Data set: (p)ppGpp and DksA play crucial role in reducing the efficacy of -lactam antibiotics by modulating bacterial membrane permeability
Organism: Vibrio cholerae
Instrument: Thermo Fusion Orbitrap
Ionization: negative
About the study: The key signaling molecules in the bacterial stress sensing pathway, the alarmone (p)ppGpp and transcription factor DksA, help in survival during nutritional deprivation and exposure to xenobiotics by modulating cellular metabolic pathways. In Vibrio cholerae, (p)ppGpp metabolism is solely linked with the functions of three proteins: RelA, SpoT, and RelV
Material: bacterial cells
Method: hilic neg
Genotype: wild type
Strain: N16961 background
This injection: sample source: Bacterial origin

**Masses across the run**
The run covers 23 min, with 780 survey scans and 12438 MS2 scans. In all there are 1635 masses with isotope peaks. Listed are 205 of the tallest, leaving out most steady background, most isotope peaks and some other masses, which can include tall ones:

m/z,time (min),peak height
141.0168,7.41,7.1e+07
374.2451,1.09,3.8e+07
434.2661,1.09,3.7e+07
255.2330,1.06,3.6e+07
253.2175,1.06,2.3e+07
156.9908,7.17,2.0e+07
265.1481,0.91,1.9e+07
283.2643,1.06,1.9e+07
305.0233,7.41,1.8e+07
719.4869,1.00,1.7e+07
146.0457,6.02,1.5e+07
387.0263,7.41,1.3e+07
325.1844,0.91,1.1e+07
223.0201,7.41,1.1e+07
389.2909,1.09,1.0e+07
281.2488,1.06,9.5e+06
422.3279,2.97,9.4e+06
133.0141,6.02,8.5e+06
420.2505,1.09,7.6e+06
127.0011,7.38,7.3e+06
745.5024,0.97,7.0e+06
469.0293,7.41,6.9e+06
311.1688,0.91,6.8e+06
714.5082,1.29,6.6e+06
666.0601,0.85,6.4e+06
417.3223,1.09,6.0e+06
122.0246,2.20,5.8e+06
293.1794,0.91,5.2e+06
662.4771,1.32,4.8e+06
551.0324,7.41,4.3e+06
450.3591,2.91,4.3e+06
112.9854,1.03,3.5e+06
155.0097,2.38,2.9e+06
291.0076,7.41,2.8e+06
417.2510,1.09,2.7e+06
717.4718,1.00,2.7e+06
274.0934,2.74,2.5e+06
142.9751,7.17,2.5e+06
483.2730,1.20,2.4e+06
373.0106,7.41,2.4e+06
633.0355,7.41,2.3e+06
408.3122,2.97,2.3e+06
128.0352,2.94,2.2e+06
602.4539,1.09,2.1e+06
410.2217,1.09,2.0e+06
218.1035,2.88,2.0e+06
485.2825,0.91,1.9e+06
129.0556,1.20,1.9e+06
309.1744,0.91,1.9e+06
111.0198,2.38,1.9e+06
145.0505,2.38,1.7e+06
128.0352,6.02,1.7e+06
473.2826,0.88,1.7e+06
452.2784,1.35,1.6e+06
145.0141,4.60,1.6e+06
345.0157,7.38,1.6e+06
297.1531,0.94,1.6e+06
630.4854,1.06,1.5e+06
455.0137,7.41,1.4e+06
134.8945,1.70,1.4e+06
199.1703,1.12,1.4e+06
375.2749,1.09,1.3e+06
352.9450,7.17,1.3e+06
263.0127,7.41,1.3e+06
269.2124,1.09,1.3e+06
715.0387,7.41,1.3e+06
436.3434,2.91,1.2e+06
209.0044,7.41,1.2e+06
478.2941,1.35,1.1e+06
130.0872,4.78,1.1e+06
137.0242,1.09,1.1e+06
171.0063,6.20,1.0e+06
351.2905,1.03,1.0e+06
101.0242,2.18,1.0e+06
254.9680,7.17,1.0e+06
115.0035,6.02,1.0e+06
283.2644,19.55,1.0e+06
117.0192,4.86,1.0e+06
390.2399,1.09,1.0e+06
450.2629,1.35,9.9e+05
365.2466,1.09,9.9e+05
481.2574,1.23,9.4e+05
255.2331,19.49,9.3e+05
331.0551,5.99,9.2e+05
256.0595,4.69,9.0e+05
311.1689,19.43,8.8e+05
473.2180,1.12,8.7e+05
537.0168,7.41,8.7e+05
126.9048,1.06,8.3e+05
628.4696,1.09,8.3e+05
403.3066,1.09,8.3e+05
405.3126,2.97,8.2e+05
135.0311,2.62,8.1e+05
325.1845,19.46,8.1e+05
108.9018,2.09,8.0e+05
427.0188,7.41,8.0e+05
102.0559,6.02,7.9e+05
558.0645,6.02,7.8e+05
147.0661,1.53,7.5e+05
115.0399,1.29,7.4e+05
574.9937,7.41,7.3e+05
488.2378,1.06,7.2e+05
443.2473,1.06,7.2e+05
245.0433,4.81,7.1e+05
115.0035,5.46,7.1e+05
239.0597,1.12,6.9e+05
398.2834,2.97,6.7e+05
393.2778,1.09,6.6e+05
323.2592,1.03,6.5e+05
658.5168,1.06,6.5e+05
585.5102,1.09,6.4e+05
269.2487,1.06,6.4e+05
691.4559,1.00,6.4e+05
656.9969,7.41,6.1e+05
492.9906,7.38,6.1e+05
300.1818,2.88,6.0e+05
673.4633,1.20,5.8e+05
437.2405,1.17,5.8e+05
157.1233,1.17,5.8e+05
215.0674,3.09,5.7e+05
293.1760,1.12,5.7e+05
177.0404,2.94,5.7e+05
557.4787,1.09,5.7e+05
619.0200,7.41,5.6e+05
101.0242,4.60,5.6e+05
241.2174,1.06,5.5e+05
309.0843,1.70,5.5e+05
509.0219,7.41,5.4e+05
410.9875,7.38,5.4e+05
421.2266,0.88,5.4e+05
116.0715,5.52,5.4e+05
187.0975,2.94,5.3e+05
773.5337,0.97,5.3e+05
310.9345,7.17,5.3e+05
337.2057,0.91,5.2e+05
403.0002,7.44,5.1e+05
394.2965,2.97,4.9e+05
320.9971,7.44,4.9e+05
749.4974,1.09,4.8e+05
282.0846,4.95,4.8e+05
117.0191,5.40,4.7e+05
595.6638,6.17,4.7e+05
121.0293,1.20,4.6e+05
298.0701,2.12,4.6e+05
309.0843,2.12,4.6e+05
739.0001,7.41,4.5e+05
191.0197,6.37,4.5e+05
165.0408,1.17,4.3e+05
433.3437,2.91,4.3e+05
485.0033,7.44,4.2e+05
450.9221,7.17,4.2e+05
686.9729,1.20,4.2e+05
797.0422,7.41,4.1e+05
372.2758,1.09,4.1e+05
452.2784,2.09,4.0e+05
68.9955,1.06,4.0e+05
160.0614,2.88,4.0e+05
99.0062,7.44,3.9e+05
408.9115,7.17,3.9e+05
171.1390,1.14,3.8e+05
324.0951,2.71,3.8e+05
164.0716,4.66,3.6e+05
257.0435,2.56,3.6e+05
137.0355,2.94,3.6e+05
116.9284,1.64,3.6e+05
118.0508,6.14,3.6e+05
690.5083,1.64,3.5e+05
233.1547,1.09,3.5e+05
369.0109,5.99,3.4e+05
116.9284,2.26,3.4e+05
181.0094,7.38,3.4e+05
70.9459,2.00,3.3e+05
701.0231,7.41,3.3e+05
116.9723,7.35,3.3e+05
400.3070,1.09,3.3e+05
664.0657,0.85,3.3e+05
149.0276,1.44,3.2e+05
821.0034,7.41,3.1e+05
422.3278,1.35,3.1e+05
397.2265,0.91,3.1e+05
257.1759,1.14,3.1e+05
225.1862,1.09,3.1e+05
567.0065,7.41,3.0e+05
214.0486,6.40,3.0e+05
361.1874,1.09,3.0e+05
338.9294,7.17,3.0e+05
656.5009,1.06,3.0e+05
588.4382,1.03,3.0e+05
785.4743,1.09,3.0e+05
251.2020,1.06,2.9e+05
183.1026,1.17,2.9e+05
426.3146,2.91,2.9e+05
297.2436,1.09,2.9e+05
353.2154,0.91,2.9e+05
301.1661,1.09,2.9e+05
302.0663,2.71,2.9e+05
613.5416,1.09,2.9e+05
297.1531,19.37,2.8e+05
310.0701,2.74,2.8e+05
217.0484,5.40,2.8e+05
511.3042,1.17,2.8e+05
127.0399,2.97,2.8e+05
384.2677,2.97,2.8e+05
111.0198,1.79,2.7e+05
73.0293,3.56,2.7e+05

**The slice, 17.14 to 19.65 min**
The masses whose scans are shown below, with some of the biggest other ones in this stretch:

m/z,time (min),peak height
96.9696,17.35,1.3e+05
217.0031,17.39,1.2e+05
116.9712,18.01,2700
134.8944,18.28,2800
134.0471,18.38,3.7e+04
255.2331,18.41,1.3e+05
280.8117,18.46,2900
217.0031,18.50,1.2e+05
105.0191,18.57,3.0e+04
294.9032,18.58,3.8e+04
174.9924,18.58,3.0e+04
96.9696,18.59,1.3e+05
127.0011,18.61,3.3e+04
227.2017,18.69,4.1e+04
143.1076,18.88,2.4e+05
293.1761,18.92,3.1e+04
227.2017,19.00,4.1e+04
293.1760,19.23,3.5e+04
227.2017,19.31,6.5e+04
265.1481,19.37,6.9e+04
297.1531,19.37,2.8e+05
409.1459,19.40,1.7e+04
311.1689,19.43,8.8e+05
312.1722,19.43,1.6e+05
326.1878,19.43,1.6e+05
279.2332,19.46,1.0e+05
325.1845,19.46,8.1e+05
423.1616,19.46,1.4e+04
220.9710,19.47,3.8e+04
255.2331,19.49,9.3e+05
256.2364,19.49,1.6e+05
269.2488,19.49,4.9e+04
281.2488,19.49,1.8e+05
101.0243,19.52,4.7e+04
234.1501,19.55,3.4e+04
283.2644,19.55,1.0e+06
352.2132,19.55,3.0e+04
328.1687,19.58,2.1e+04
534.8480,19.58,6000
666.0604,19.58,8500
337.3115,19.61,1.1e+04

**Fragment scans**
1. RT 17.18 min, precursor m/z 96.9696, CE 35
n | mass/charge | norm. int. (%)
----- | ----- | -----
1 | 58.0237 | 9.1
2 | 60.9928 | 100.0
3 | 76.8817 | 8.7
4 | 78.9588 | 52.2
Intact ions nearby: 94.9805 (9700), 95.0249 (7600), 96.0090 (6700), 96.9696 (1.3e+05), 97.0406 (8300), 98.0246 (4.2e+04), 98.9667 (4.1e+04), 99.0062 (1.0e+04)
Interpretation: Ion CH2ClO3-, likely [M-H]- of CH3ClO3; structure open. This scan alone may not settle the call. Estimated probability 0.79.
Candidates, with the chance of each:
  chloromethanetriol, OC(O)(O)Cl as [M-H]- (21%)
  Carbonic acid, O=C(O)O as [M+Cl]- (7%)
  none of these (72%)
Assigned peaks:
  60.9928 CHO3-
  78.9588 CClO2-

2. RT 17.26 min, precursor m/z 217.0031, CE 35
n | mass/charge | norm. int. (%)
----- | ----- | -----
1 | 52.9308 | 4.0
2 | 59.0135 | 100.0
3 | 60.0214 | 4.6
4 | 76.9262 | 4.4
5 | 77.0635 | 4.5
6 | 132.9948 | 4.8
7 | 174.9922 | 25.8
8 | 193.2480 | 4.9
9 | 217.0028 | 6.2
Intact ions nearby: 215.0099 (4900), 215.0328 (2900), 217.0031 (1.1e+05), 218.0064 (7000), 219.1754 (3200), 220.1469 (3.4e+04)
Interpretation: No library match. Formula: undetermined. Neutral losses: C2H2O to 174.9922.

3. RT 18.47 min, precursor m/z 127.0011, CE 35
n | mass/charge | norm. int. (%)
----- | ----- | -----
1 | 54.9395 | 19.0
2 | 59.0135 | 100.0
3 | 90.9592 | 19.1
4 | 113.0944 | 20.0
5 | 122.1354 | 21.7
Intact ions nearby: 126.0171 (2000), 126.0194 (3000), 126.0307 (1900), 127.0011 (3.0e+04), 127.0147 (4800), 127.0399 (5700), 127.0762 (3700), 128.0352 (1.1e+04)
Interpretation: Ion formula C3H4NaO4-; adduct and structure open. Another ion of the same compound would help confirm this. Estimated probability 0.91.
Assigned peaks:
  59.0135 C2H3O2-

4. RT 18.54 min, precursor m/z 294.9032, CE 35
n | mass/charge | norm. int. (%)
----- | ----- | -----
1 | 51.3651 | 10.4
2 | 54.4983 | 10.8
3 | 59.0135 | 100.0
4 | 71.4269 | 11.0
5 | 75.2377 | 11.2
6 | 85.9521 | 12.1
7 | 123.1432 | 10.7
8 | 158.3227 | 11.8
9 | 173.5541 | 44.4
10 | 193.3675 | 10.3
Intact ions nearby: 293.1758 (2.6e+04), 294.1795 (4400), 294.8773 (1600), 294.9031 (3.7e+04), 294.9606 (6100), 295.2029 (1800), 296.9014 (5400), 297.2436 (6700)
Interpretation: Probably not a sample metabolite as such: salt cluster ion, C4H6O8ClK2-. This scan alone may not settle the call. Estimated probability 0.93.

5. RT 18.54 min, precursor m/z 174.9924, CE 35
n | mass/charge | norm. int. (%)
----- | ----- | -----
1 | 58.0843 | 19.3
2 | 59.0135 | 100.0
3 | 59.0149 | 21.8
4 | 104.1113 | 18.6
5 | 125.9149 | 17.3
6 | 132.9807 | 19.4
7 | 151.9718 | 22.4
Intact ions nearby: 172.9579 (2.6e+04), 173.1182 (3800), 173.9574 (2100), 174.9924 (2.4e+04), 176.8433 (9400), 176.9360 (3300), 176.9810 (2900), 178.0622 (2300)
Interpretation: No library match. Formula: undetermined. Neutral losses: C2H2O to 132.9807.

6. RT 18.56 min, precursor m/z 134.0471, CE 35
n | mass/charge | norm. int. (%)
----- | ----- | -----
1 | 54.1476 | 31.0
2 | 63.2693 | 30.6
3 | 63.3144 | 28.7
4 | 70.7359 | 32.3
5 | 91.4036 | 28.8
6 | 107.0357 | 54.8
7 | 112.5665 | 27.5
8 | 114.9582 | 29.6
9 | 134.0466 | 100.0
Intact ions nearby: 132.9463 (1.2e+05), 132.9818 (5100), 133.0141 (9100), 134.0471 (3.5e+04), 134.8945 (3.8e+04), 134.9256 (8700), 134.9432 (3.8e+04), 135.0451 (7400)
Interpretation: Ion formula C5H4N5-; adduct and structure open. This scan alone may not settle the call. Some main peaks are unassigned, so the spectrum may be mixed.

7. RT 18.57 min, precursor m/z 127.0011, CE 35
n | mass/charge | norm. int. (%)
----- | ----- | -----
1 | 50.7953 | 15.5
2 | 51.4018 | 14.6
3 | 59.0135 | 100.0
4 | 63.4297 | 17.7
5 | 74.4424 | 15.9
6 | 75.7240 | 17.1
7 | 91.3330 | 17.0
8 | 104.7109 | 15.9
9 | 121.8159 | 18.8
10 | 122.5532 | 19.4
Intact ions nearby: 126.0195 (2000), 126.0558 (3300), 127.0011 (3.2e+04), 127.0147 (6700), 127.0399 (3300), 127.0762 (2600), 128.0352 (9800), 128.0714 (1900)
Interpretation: Ion formula C3H4NaO4-; adduct and structure open. Another ion of the same compound would help confirm this. Some main peaks are unassigned, so the spectrum may be mixed.

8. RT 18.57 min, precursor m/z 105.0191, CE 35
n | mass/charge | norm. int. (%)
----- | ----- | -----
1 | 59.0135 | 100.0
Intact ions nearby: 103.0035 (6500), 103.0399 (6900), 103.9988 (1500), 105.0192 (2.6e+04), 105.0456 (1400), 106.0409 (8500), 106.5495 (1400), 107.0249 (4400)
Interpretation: Ion formula C3H5O4-; adduct and structure open. This scan alone may not settle the call. Estimated probability 0.98.
Assigned peaks:
  59.0135 C2H3O2-

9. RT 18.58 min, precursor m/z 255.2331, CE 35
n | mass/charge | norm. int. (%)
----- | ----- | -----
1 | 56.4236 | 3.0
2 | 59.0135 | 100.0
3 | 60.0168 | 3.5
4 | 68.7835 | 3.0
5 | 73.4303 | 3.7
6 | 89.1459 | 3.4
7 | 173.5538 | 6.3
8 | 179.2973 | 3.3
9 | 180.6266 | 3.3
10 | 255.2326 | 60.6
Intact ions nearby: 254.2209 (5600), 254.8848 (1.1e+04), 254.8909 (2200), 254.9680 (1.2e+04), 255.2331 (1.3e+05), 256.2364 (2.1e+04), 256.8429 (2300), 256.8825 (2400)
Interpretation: Ion formula C16H31O2-; adduct and structure open. This scan alone may not settle the call. Estimated probability 0.98.
Candidates for C16H32O2 [M-H]-, with the chance of each:
  Tetradecyl acetate, CCCCCCCCCCCCCCOC(C)=O (22%)
  tetradecan-2-yl acetate, CCCCCCCCCCCCC(C)OC(C)=O (4%)
  tetradecan-6-yl acetate, CCCCCCCCC(CCCCC)OC(C)=O (3%)
  tetradecan-7-yl acetate, CCCCCCCC(CCCCCC)OC(C)=O (3%)
  none of these (68%)
Assigned peaks:
  59.0135 C2H3O2-
  255.2326 precursor

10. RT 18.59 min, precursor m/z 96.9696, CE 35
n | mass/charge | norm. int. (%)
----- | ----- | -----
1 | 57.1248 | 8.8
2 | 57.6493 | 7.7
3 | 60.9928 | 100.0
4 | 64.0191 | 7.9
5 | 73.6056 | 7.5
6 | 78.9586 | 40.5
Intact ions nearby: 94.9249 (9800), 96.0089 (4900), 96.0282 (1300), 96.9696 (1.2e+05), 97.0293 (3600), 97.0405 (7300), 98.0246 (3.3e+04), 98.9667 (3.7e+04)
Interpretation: Ion CH2ClO3-, likely [M-H]- of CH3ClO3; structure open. This scan alone may not settle the call. Estimated probability 0.79.
Candidates, with the chance of each:
  chloromethanetriol, OC(O)(O)Cl as [M-H]- (23%)
  Carbonic acid, O=C(O)O as [M+Cl]- (10%)
  none of these (67%)
Assigned peaks:
  60.9928 CHO3-
  78.9586 CClO2-

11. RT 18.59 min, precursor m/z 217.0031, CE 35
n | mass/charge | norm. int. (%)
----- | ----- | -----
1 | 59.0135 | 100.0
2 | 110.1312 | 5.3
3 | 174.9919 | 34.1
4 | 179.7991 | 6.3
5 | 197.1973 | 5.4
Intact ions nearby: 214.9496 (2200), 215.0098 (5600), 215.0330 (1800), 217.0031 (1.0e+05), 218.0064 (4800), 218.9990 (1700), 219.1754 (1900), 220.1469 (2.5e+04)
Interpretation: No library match. Formula: undetermined. Neutral losses: C2H2O to 174.9919.

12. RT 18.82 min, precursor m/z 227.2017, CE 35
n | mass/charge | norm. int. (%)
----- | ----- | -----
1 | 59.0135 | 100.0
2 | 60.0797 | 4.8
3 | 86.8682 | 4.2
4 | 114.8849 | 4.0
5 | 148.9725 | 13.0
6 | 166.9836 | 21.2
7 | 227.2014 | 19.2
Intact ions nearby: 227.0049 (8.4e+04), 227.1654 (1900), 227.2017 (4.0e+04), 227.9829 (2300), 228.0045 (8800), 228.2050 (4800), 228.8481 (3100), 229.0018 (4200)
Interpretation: Ion C14H27O2-, likely [M-H]- of C14H28O2; structure open. Estimated probability 0.94. Likely class: Fatty Acyls.
Candidates for C14H28O2 [M-H]-, with the chance of each:
  Dodecyl acetate, CCCCCCCCCCCCOC(C)=O (11%)
  Myristic acid, CCCCCCCCCCCCCC(=O)O (10%)
  none of these (79%)
Assigned peaks:
  59.0135 C2H3O2-
  227.2014 precursor

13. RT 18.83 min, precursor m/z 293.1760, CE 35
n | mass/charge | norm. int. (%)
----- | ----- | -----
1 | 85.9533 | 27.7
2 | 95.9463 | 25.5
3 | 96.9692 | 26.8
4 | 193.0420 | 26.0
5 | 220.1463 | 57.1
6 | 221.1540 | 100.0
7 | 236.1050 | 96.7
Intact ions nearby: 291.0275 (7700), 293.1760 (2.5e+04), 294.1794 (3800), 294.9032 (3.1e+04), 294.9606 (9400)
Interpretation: Ion formula C17H25O4-; adduct and structure open. Estimated probability 1.00.
Assigned peaks:
  220.1463 C14H20O2-•
  221.1540 C14H21O2-
  236.1050 C13H16O4-•

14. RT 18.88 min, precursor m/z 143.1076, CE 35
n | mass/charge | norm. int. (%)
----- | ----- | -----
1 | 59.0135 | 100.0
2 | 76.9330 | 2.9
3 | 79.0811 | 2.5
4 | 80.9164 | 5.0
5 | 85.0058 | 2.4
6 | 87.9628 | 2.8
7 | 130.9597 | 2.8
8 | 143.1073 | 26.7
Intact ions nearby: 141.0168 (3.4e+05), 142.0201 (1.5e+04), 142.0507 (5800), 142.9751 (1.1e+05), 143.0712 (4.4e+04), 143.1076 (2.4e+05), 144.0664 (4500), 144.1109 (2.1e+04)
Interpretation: Ion C8H15O2-, likely [M-H]- of C8H16O2; structure open. Estimated probability 0.95.
Candidates for C8H16O2 [M-H]-, with the chance of each:
  Hexyl acetate, CCCCCCOC(C)=O (25%)
  none of these (75%)
Assigned peaks:
  59.0135 C2H3O2-
  143.1073 precursor

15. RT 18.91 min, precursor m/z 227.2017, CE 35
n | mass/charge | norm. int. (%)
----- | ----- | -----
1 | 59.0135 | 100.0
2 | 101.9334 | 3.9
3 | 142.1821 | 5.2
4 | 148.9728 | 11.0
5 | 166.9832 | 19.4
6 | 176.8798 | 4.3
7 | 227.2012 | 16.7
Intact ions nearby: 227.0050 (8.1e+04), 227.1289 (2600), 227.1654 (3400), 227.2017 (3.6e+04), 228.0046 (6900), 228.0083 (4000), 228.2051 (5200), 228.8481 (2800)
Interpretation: Ion C14H27O2-, likely [M-H]- of C14H28O2; structure open. Estimated probability 0.94. Likely class: Fatty Acyls.
Candidates for C14H28O2 [M-H]-, with the chance of each:
  Dodecyl acetate, CCCCCCCCCCCCOC(C)=O (11%)
  Myristic acid, CCCCCCCCCCCCCC(=O)O (10%)
  none of these (79%)
Assigned peaks:
  59.0135 C2H3O2-
  227.2012 precursor

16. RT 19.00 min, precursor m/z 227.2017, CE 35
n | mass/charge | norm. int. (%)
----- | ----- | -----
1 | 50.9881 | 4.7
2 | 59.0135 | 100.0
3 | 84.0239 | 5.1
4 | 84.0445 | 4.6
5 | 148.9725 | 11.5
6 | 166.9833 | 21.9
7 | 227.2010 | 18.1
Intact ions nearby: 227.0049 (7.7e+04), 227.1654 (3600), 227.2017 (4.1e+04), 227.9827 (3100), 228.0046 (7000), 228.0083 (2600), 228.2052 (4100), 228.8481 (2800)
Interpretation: Ion C14H27O2-, likely [M-H]- of C14H28O2; structure open. Estimated probability 0.94.
Candidates for C14H28O2 [M-H]-, with the chance of each:
  Dodecyl acetate, CCCCCCCCCCCCOC(C)=O (11%)
  Myristic acid, CCCCCCCCCCCCCC(=O)O (10%)
  none of these (79%)
Assigned peaks:
  59.0135 C2H3O2-
  227.2010 precursor

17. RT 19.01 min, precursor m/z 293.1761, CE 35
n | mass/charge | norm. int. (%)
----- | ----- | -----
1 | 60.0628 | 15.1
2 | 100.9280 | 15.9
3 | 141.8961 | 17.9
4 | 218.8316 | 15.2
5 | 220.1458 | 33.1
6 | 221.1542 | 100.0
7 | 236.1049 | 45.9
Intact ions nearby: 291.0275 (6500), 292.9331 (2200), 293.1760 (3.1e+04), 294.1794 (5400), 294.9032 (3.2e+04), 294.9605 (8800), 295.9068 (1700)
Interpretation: Ion formula C17H25O4-; adduct and structure open. Estimated probability 1.00.
Assigned peaks:
  220.1458 C14H20O2-•
  221.1542 C14H21O2-
  236.1049 C13H16O4-•

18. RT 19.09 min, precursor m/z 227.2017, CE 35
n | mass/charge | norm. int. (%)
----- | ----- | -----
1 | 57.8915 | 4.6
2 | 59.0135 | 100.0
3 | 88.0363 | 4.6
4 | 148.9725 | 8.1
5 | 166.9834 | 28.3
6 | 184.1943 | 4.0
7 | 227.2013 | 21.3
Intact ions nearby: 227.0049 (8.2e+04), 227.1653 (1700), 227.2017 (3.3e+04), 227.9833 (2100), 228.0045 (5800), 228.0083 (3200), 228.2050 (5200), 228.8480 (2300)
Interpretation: Ion C14H27O2-, likely [M-H]- of C14H28O2; structure open. Estimated probability 0.94.
Candidates for C14H28O2 [M-H]-, with the chance of each:
  Dodecyl acetate, CCCCCCCCCCCCOC(C)=O (11%)
  Myristic acid, CCCCCCCCCCCCCC(=O)O (10%)
  none of these (79%)
Assigned peaks:
  59.0135 C2H3O2-
  227.2013 precursor

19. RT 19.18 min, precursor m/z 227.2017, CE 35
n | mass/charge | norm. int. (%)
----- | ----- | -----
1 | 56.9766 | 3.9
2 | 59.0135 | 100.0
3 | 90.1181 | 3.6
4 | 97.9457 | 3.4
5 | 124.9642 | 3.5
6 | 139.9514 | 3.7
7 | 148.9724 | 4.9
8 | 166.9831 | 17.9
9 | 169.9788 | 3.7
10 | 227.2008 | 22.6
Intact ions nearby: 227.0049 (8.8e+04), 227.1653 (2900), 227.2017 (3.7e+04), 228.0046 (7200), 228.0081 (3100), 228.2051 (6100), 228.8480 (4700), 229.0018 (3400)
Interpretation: Ion C14H27O2-, likely [M-H]- of C14H28O2; structure open. Estimated probability 0.93. Likely class: Fatty Acyls.
Candidates for C14H28O2 [M-H]-, with the chance of each:
  Dodecyl acetate, CCCCCCCCCCCCOC(C)=O (11%)
  Myristic acid, CCCCCCCCCCCCCC(=O)O (10%)
  none of these (79%)
Assigned peaks:
  59.0135 C2H3O2-
  227.2008 precursor

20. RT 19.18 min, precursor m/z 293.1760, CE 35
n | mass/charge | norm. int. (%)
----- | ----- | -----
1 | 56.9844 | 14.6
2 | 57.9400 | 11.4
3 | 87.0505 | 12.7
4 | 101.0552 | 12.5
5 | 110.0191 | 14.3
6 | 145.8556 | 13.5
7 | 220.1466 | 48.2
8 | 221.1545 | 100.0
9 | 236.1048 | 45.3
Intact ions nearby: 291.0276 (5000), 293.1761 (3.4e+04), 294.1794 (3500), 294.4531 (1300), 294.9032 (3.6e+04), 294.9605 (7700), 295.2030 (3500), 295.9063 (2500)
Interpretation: Ion formula C17H25O4-; adduct and structure open. Estimated probability 1.00.
Assigned peaks:
  220.1466 C14H20O2-•
  221.1545 C14H21O2-
  236.1048 C13H16O4-•

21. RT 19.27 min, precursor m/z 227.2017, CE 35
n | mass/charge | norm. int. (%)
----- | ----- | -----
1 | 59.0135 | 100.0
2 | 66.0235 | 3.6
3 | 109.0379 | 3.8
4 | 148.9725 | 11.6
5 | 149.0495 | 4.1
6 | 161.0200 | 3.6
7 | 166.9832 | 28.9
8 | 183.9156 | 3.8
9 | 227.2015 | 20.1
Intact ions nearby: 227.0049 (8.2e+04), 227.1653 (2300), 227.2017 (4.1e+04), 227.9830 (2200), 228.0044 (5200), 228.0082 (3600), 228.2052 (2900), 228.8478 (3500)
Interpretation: Ion C14H27O2-, likely [M-H]- of C14H28O2; structure open. Estimated probability 0.94.
Candidates for C14H28O2 [M-H]-, with the chance of each:
  Dodecyl acetate, CCCCCCCCCCCCOC(C)=O (11%)
  Myristic acid, CCCCCCCCCCCCCC(=O)O (10%)
  none of these (79%)
Assigned peaks:
  59.0135 C2H3O2-
  227.2015 precursor

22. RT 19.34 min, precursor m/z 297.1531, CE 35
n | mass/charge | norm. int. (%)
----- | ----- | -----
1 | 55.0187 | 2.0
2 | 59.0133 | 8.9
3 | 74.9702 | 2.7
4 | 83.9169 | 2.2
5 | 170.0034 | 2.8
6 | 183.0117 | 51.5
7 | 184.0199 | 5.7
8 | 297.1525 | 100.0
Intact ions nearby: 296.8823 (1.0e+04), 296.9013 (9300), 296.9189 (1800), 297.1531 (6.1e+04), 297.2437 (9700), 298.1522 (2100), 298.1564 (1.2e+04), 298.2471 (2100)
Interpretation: Ion C16H25O3S-, likely [M-H]- of C16H26O3S; structure open. Estimated probability 0.99. Likely class: Benzene and substituted derivatives.
Candidates for C16H26O3S [M-H]-, with the chance of each:
  4-decan-2-ylbenzenesulfonic acid, CCCCCCCCC(C)c1ccc(S(=O)(=O)O)cc1 (9%)
  4-decan-3-ylbenzenesulfonic acid, CCCCCCCC(CC)c1ccc(S(=O)(=O)O)cc1 (6%)
  none of these (85%)
Assigned peaks:
  59.0133 C2H3O2-
  183.0117 C8H7O3S-
  184.0199 C8H8O3S-•
  297.1525 precursor

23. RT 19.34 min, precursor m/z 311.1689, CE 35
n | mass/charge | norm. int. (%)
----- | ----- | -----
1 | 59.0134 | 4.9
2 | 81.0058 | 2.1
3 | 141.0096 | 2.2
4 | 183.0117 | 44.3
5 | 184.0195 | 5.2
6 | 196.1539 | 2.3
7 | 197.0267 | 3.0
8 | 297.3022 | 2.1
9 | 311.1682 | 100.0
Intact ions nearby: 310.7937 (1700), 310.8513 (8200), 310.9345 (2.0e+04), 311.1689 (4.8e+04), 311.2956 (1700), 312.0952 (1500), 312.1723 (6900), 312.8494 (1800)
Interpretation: Ion C17H27O3S-, likely [M-H]- of C17H28O3S; structure open. Estimated probability 0.97.
Candidates for C17H28O3S [M-H]-, with the chance of each:
  4-undecan-3-ylbenzenesulfonic acid, CCCCCCCCC(CC)c1ccc(S(=O)(=O)O)cc1 (13%)
  4-undecan-6-ylbenzenesulfonic acid, CCCCCC(CCCCC)c1ccc(S(=O)(=O)O)cc1 (11%)
  C11-LAS, CCCCCCC(CCCC)c1ccc(S(=O)(=O)O)cc1 (7%)
  4-undecan-2-ylbenzenesulfonic acid, CCCCCCCCCC(C)c1ccc(S(=O)(=O)O)cc1 (7%)
  none of these (62%)
Assigned peaks:
  59.0134 C2H3O2-
  183.0117 C8H7O3S-
  184.0195 C8H8O3S-•
  197.0267 C9H9O3S-
  311.1682 precursor

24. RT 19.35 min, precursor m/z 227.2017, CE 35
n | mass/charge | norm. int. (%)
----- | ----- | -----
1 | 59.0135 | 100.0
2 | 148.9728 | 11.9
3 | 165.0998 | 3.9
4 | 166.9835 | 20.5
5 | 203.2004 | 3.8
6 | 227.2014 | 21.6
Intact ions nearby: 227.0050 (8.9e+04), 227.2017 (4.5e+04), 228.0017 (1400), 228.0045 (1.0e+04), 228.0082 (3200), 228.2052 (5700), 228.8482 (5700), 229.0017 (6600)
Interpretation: Ion C14H27O2-, likely [M-H]- of C14H28O2; structure open. Estimated probability 0.94. Likely class: Fatty Acyls.
Candidates for C14H28O2 [M-H]-, with the chance of each:
  Dodecyl acetate, CCCCCCCCCCCCOC(C)=O (11%)
  Myristic acid, CCCCCCCCCCCCCC(=O)O (10%)
  none of these (79%)
Assigned peaks:
  59.0135 C2H3O2-
  227.2014 precursor

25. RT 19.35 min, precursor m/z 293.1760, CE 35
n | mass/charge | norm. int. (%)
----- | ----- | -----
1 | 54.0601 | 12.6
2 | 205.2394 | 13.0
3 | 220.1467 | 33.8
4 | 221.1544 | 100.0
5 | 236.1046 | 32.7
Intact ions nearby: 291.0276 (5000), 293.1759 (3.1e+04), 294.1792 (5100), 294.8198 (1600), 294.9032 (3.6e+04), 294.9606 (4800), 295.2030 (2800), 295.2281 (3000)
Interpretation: Ion formula C17H25O4-; adduct and structure open. Estimated probability 1.00.
Assigned peaks:
  220.1467 C14H20O2-•
  221.1544 C14H21O2-
  236.1046 C13H16O4-•

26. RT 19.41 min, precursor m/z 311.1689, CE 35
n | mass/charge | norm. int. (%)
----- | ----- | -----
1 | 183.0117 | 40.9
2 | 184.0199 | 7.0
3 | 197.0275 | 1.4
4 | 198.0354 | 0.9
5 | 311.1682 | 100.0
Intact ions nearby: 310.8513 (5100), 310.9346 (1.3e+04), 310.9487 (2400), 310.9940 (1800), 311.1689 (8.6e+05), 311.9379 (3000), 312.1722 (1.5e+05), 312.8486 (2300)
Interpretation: Ion C17H27O3S-, likely [M-H]- of C17H28O3S; structure open. Estimated probability 0.99.
Candidates for C17H28O3S [M-H]-, with the chance of each:
  4-undecan-3-ylbenzenesulfonic acid, CCCCCCCCC(CC)c1ccc(S(=O)(=O)O)cc1 (13%)
  4-undecan-6-ylbenzenesulfonic acid, CCCCCC(CCCCC)c1ccc(S(=O)(=O)O)cc1 (11%)
  C11-LAS, CCCCCCC(CCCC)c1ccc(S(=O)(=O)O)cc1 (7%)
  4-undecan-2-ylbenzenesulfonic acid, CCCCCCCCCC(C)c1ccc(S(=O)(=O)O)cc1 (7%)
  none of these (62%)
Assigned peaks:
  183.0117 C8H7O3S-
  184.0199 C8H8O3S-•
  311.1682 precursor

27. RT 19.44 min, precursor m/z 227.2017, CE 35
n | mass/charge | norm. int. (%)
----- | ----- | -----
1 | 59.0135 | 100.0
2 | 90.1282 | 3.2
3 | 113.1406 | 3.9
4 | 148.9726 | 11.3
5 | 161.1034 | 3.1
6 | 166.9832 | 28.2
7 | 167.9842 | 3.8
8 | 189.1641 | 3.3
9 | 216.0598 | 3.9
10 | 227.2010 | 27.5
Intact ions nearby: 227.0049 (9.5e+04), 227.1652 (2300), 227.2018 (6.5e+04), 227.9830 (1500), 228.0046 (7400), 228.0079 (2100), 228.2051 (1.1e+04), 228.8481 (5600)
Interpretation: Ion C14H27O2-, likely [M-H]- of C14H28O2; structure open. Estimated probability 0.93. Likely class: Fatty Acyls.
Candidates for C14H28O2 [M-H]-, with the chance of each:
  Dodecyl acetate, CCCCCCCCCCCCOC(C)=O (11%)
  Myristic acid, CCCCCCCCCCCCCC(=O)O (10%)
  none of these (79%)
Assigned peaks:
  59.0135 C2H3O2-
  227.2010 precursor

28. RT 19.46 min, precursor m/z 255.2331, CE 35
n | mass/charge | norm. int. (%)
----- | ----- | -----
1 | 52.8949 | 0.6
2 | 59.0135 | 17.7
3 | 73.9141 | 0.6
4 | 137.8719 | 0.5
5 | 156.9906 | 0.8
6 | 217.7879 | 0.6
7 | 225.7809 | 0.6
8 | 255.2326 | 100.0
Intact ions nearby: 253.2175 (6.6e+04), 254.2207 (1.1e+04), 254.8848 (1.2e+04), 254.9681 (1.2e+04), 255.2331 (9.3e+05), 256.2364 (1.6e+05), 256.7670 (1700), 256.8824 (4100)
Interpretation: Ion formula C16H31O2-; adduct and structure open. Estimated probability 0.96.
Candidates for C16H32O2 [M-H]-, with the chance of each:
  tetradecan-2-yl acetate, CCCCCCCCCCCCC(C)OC(C)=O (8%)
  tetradecan-6-yl acetate, CCCCCCCCC(CCCCC)OC(C)=O (5%)
  Tetradecyl acetate, CCCCCCCCCCCCCCOC(C)=O (5%)
  tetradecan-7-yl acetate, CCCCCCCC(CCCCCC)OC(C)=O (5%)
  none of these (77%)
Assigned peaks:
  59.0135 C2H3O2-
  255.2326 precursor

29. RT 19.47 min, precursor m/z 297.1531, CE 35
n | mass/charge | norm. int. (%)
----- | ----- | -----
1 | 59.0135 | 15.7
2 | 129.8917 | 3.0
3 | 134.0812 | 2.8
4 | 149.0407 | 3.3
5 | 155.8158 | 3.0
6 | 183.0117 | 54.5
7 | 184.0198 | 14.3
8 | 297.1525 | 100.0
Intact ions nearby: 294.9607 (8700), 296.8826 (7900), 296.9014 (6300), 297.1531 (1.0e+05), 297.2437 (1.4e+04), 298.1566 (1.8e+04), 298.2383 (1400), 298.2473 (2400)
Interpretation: Ion C16H25O3S-, likely [M-H]- of C16H26O3S; structure open. Estimated probability 0.99.
Candidates for C16H26O3S [M-H]-, with the chance of each:
  4-decan-2-ylbenzenesulfonic acid, CCCCCCCCC(C)c1ccc(S(=O)(=O)O)cc1 (9%)
  4-decan-3-ylbenzenesulfonic acid, CCCCCCCC(CC)c1ccc(S(=O)(=O)O)cc1 (6%)
  none of these (85%)
Assigned peaks:
  59.0135 C2H3O2-
  183.0117 C8H7O3S-
  184.0198 C8H8O3S-•
  297.1525 precursor

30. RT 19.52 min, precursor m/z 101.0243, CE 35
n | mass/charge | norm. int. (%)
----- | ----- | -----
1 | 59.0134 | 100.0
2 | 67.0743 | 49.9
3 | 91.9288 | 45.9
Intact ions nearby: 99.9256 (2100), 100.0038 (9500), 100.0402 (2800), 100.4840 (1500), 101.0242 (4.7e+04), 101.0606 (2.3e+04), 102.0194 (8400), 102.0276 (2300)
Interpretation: Ion formula C4H5O3-; adduct and structure open. This scan alone may not settle the call. Estimated probability 0.94.
Assigned peaks:
  59.0134 C2H3O2-

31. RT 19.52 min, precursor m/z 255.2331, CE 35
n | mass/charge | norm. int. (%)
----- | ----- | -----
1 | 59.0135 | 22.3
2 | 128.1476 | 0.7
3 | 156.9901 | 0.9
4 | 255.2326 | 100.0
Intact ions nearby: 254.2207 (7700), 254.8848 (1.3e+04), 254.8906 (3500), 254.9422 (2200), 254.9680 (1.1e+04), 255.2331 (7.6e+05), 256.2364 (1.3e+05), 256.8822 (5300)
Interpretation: Ion C16H31O2-, likely [M-H]- of C16H32O2; structure open. Estimated probability 0.74.
Candidates for C16H32O2 [M-H]-, with the chance of each:
  tetradecan-7-yl acetate, CCCCCCCC(CCCCCC)OC(C)=O (9%)
  tetradecan-6-yl acetate, CCCCCCCCC(CCCCC)OC(C)=O (7%)
  tetradecan-2-yl acetate, CCCCCCCCCCCCC(C)OC(C)=O (7%)
  tetradecan-4-yl acetate, CCCCCCCCCCC(CCC)OC(C)=O (4%)
  none of these (73%)
Assigned peaks:
  59.0135 C2H3O2-
  255.2326 precursor

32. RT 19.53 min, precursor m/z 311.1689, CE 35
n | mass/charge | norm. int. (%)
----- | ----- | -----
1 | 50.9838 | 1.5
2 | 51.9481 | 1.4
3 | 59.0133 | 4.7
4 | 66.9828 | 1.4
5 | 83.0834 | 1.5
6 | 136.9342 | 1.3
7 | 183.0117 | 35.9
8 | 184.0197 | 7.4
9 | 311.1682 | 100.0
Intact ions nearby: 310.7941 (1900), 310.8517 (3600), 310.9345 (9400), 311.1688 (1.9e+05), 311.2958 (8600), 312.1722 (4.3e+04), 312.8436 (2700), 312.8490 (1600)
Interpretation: Ion C17H27O3S-, likely [M-H]- of C17H28O3S; structure open. Estimated probability 0.96.
Candidates for C17H28O3S [M-H]-, with the chance of each:
  4-undecan-3-ylbenzenesulfonic acid, CCCCCCCCC(CC)c1ccc(S(=O)(=O)O)cc1 (13%)
  4-undecan-6-ylbenzenesulfonic acid, CCCCCC(CCCCC)c1ccc(S(=O)(=O)O)cc1 (11%)
  C11-LAS, CCCCCCC(CCCC)c1ccc(S(=O)(=O)O)cc1 (7%)
  4-undecan-2-ylbenzenesulfonic acid, CCCCCCCCCC(C)c1ccc(S(=O)(=O)O)cc1 (7%)
  none of these (62%)
Assigned peaks:
  59.0133 C2H3O2-
  183.0117 C8H7O3S-
  184.0197 C8H8O3S-•
  311.1682 precursor

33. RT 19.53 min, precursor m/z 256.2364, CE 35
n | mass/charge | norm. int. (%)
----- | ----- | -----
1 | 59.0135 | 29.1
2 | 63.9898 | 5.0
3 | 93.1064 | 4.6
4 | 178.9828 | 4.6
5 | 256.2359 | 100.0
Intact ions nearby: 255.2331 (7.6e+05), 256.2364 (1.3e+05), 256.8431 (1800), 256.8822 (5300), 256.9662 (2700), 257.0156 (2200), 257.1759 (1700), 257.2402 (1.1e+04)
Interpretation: Ion formula C16H31O2-; adduct and structure open. The selected precursor is its M+1 isotope peak. Estimated probability 0.96.

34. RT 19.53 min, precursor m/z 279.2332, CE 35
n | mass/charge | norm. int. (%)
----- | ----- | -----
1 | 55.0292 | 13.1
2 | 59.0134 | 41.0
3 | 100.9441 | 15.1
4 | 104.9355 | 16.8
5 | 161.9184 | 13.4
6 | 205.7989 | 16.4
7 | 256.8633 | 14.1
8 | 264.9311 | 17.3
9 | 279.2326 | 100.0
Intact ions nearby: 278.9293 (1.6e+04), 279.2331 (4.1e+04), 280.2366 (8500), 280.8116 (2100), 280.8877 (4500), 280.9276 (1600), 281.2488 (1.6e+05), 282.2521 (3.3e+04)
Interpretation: Best ion formula, uncertain: C18H31O2-. This scan alone may not settle the call.

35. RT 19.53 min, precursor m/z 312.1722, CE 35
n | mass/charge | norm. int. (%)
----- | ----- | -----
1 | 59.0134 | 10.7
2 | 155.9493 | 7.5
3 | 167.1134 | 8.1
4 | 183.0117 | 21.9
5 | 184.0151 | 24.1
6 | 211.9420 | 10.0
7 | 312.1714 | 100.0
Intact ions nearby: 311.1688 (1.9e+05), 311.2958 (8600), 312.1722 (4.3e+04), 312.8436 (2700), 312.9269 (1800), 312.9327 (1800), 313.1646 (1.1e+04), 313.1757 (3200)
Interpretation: Ion formula C17H27O3S-; adduct and structure open. The selected precursor is its M+1 isotope peak.

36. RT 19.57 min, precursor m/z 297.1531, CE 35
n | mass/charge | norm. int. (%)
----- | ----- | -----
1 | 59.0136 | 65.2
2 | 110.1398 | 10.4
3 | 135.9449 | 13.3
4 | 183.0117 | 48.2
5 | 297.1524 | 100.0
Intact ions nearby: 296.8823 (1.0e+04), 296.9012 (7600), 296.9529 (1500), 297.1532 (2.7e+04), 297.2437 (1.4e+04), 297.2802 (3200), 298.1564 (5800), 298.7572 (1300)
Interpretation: Best ion formula, uncertain: C16H25O3S-. This scan alone may not settle the call. Estimated probability 0.76. The spectrum may be mixed.
Assigned peaks:
  59.0136 C2H3O2-
  183.0117 C8H7O3S-
  297.1524 precursor

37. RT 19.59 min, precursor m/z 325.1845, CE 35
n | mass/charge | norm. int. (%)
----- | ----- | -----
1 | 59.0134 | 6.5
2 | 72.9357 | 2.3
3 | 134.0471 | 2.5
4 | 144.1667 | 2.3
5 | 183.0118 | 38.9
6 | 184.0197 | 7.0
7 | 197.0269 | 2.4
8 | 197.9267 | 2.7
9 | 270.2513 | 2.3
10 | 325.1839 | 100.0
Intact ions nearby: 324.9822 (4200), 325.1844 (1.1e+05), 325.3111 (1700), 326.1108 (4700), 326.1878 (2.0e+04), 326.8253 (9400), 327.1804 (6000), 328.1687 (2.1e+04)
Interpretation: Tentatively 4-dodecan-6-ylbenzenesulfonic acid, CCCCCCC(CCCCC)c1ccc(S(=O)(=O)O)cc1 or a related isomer (C18H30O3S, [M-H]-). Estimated probability 0.51. Likely class: Benzene and substituted derivatives. This scan alone may not settle the call.
Assigned peaks:
  59.0134 C2H3O2-
  183.0118 C8H7O3S-
  184.0197 C8H8O3S-•
  197.0269 C9H9O3S-
  325.1839 precursor

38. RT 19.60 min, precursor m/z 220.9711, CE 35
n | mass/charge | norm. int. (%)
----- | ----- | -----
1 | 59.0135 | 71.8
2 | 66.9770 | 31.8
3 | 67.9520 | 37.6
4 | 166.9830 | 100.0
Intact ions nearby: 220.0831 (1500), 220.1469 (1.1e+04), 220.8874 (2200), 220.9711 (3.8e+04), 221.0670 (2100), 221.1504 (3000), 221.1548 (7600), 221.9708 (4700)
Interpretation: Likely inorganic or metal-containing ion. Estimated probability 0.65.

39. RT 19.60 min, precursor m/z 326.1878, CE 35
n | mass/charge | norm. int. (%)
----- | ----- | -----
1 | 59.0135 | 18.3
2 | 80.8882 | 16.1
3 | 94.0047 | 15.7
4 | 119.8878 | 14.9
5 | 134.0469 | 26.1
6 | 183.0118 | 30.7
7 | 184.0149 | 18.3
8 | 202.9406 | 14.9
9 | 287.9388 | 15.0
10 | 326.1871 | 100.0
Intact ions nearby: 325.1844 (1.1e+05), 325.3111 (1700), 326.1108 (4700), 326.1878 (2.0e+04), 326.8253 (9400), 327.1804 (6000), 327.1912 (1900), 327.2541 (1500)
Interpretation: Ion formula C18H29O3S-; adduct and structure open. The selected precursor is its M+1 isotope peak.

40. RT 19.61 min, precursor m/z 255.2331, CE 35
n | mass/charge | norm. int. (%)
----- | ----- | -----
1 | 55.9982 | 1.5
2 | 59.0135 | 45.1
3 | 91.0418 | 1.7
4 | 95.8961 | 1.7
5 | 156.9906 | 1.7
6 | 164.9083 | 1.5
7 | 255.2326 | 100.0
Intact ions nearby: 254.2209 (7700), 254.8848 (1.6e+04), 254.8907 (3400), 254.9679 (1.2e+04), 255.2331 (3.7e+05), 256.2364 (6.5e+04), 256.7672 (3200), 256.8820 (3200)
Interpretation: Ion formula C16H31O2-; adduct and structure open. Estimated probability 0.95.
Candidates for C16H32O2 [M-H]-, with the chance of each:
  tetradecan-2-yl acetate, CCCCCCCCCCCCC(C)OC(C)=O (8%)
  Tetradecyl acetate, CCCCCCCCCCCCCCOC(C)=O (6%)
  tetradecan-6-yl acetate, CCCCCCCCC(CCCCC)OC(C)=O (5%)
  tetradecan-7-yl acetate, CCCCCCCC(CCCCCC)OC(C)=O (4%)
  none of these (77%)
Assigned peaks:
  59.0135 C2H3O2-
  255.2326 precursor

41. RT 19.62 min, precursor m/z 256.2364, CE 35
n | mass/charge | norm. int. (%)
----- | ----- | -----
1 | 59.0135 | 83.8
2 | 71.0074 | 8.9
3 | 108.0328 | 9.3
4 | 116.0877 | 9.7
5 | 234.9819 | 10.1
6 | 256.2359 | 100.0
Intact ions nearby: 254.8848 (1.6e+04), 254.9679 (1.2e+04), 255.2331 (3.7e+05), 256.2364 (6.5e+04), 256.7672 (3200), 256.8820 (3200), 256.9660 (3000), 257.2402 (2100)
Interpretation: Ion formula C16H31O2-; adduct and structure open. The selected precursor is its M+1 isotope peak. Estimated probability 0.93.

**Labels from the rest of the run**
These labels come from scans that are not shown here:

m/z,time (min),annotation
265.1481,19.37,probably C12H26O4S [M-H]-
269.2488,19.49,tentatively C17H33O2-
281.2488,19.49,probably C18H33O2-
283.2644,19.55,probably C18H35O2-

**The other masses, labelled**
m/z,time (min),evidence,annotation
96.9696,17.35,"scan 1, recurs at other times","probably CH3ClO3 [M-H]- (perhaps background, or a peak's tail)"
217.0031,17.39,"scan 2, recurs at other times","unknown (perhaps background, or a peak's tail)"
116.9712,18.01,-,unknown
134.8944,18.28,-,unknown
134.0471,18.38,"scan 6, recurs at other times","probably C5H4N5- (the spectrum may be mixed) (perhaps background, or a peak's tail)"
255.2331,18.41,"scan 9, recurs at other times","probably C16H31O2- (perhaps background, or a peak's tail)"
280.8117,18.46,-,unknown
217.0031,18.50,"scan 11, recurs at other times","unknown (perhaps background, or a peak's tail)"
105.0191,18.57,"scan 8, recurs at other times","probably C3H5O4- (perhaps background, or a peak's tail)"
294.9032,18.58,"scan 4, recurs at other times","probably a salt cluster ion (perhaps background, or a peak's tail)"
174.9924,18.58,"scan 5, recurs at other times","unknown (perhaps background, or a peak's tail)"
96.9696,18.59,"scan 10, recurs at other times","probably CH3ClO3 [M-H]- (perhaps background, or a peak's tail)"
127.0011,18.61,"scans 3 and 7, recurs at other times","probably C3H4NaO4- (perhaps background, or a peak's tail)"
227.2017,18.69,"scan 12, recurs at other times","probably C14H28O2 [M-H]- (perhaps background, or a peak's tail)"
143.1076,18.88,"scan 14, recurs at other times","probably C8H16O2 [M-H]- (perhaps background, or a peak's tail)"
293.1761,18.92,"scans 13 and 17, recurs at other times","C17H25O4- (perhaps background, or a peak's tail)"
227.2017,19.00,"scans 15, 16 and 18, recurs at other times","probably C14H28O2 [M-H]- (perhaps background, or a peak's tail)"
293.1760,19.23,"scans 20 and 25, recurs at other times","C17H25O4- (perhaps background, or a peak's tail)"
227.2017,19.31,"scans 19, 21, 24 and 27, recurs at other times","probably C14H28O2 [M-H]- (perhaps background, or a peak's tail)"
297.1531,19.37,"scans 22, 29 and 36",probably C16H26O3S [M-H]-
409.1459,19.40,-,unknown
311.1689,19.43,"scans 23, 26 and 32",probably C17H28O3S [M-H]-
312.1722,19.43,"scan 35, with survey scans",probably an isotope peak of 311.1689
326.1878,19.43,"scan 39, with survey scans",probably an isotope peak of 325.1845
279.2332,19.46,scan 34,tentatively C18H31O2-
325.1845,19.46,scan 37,"tentatively 4-dodecan-6-ylbenzenesulfonic acid or an isomer, C18H30O3S [M-H]-, usually a lab contaminant"
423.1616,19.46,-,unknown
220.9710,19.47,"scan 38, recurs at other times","probably an inorganic or metal-containing ion (perhaps background, or a peak's tail)"
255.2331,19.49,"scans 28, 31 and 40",probably C16H32O2 [M-H]-
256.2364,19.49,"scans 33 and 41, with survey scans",probably an isotope peak of 255.2331
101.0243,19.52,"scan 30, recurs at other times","probably C4H5O3- (perhaps background, or a peak's tail)"
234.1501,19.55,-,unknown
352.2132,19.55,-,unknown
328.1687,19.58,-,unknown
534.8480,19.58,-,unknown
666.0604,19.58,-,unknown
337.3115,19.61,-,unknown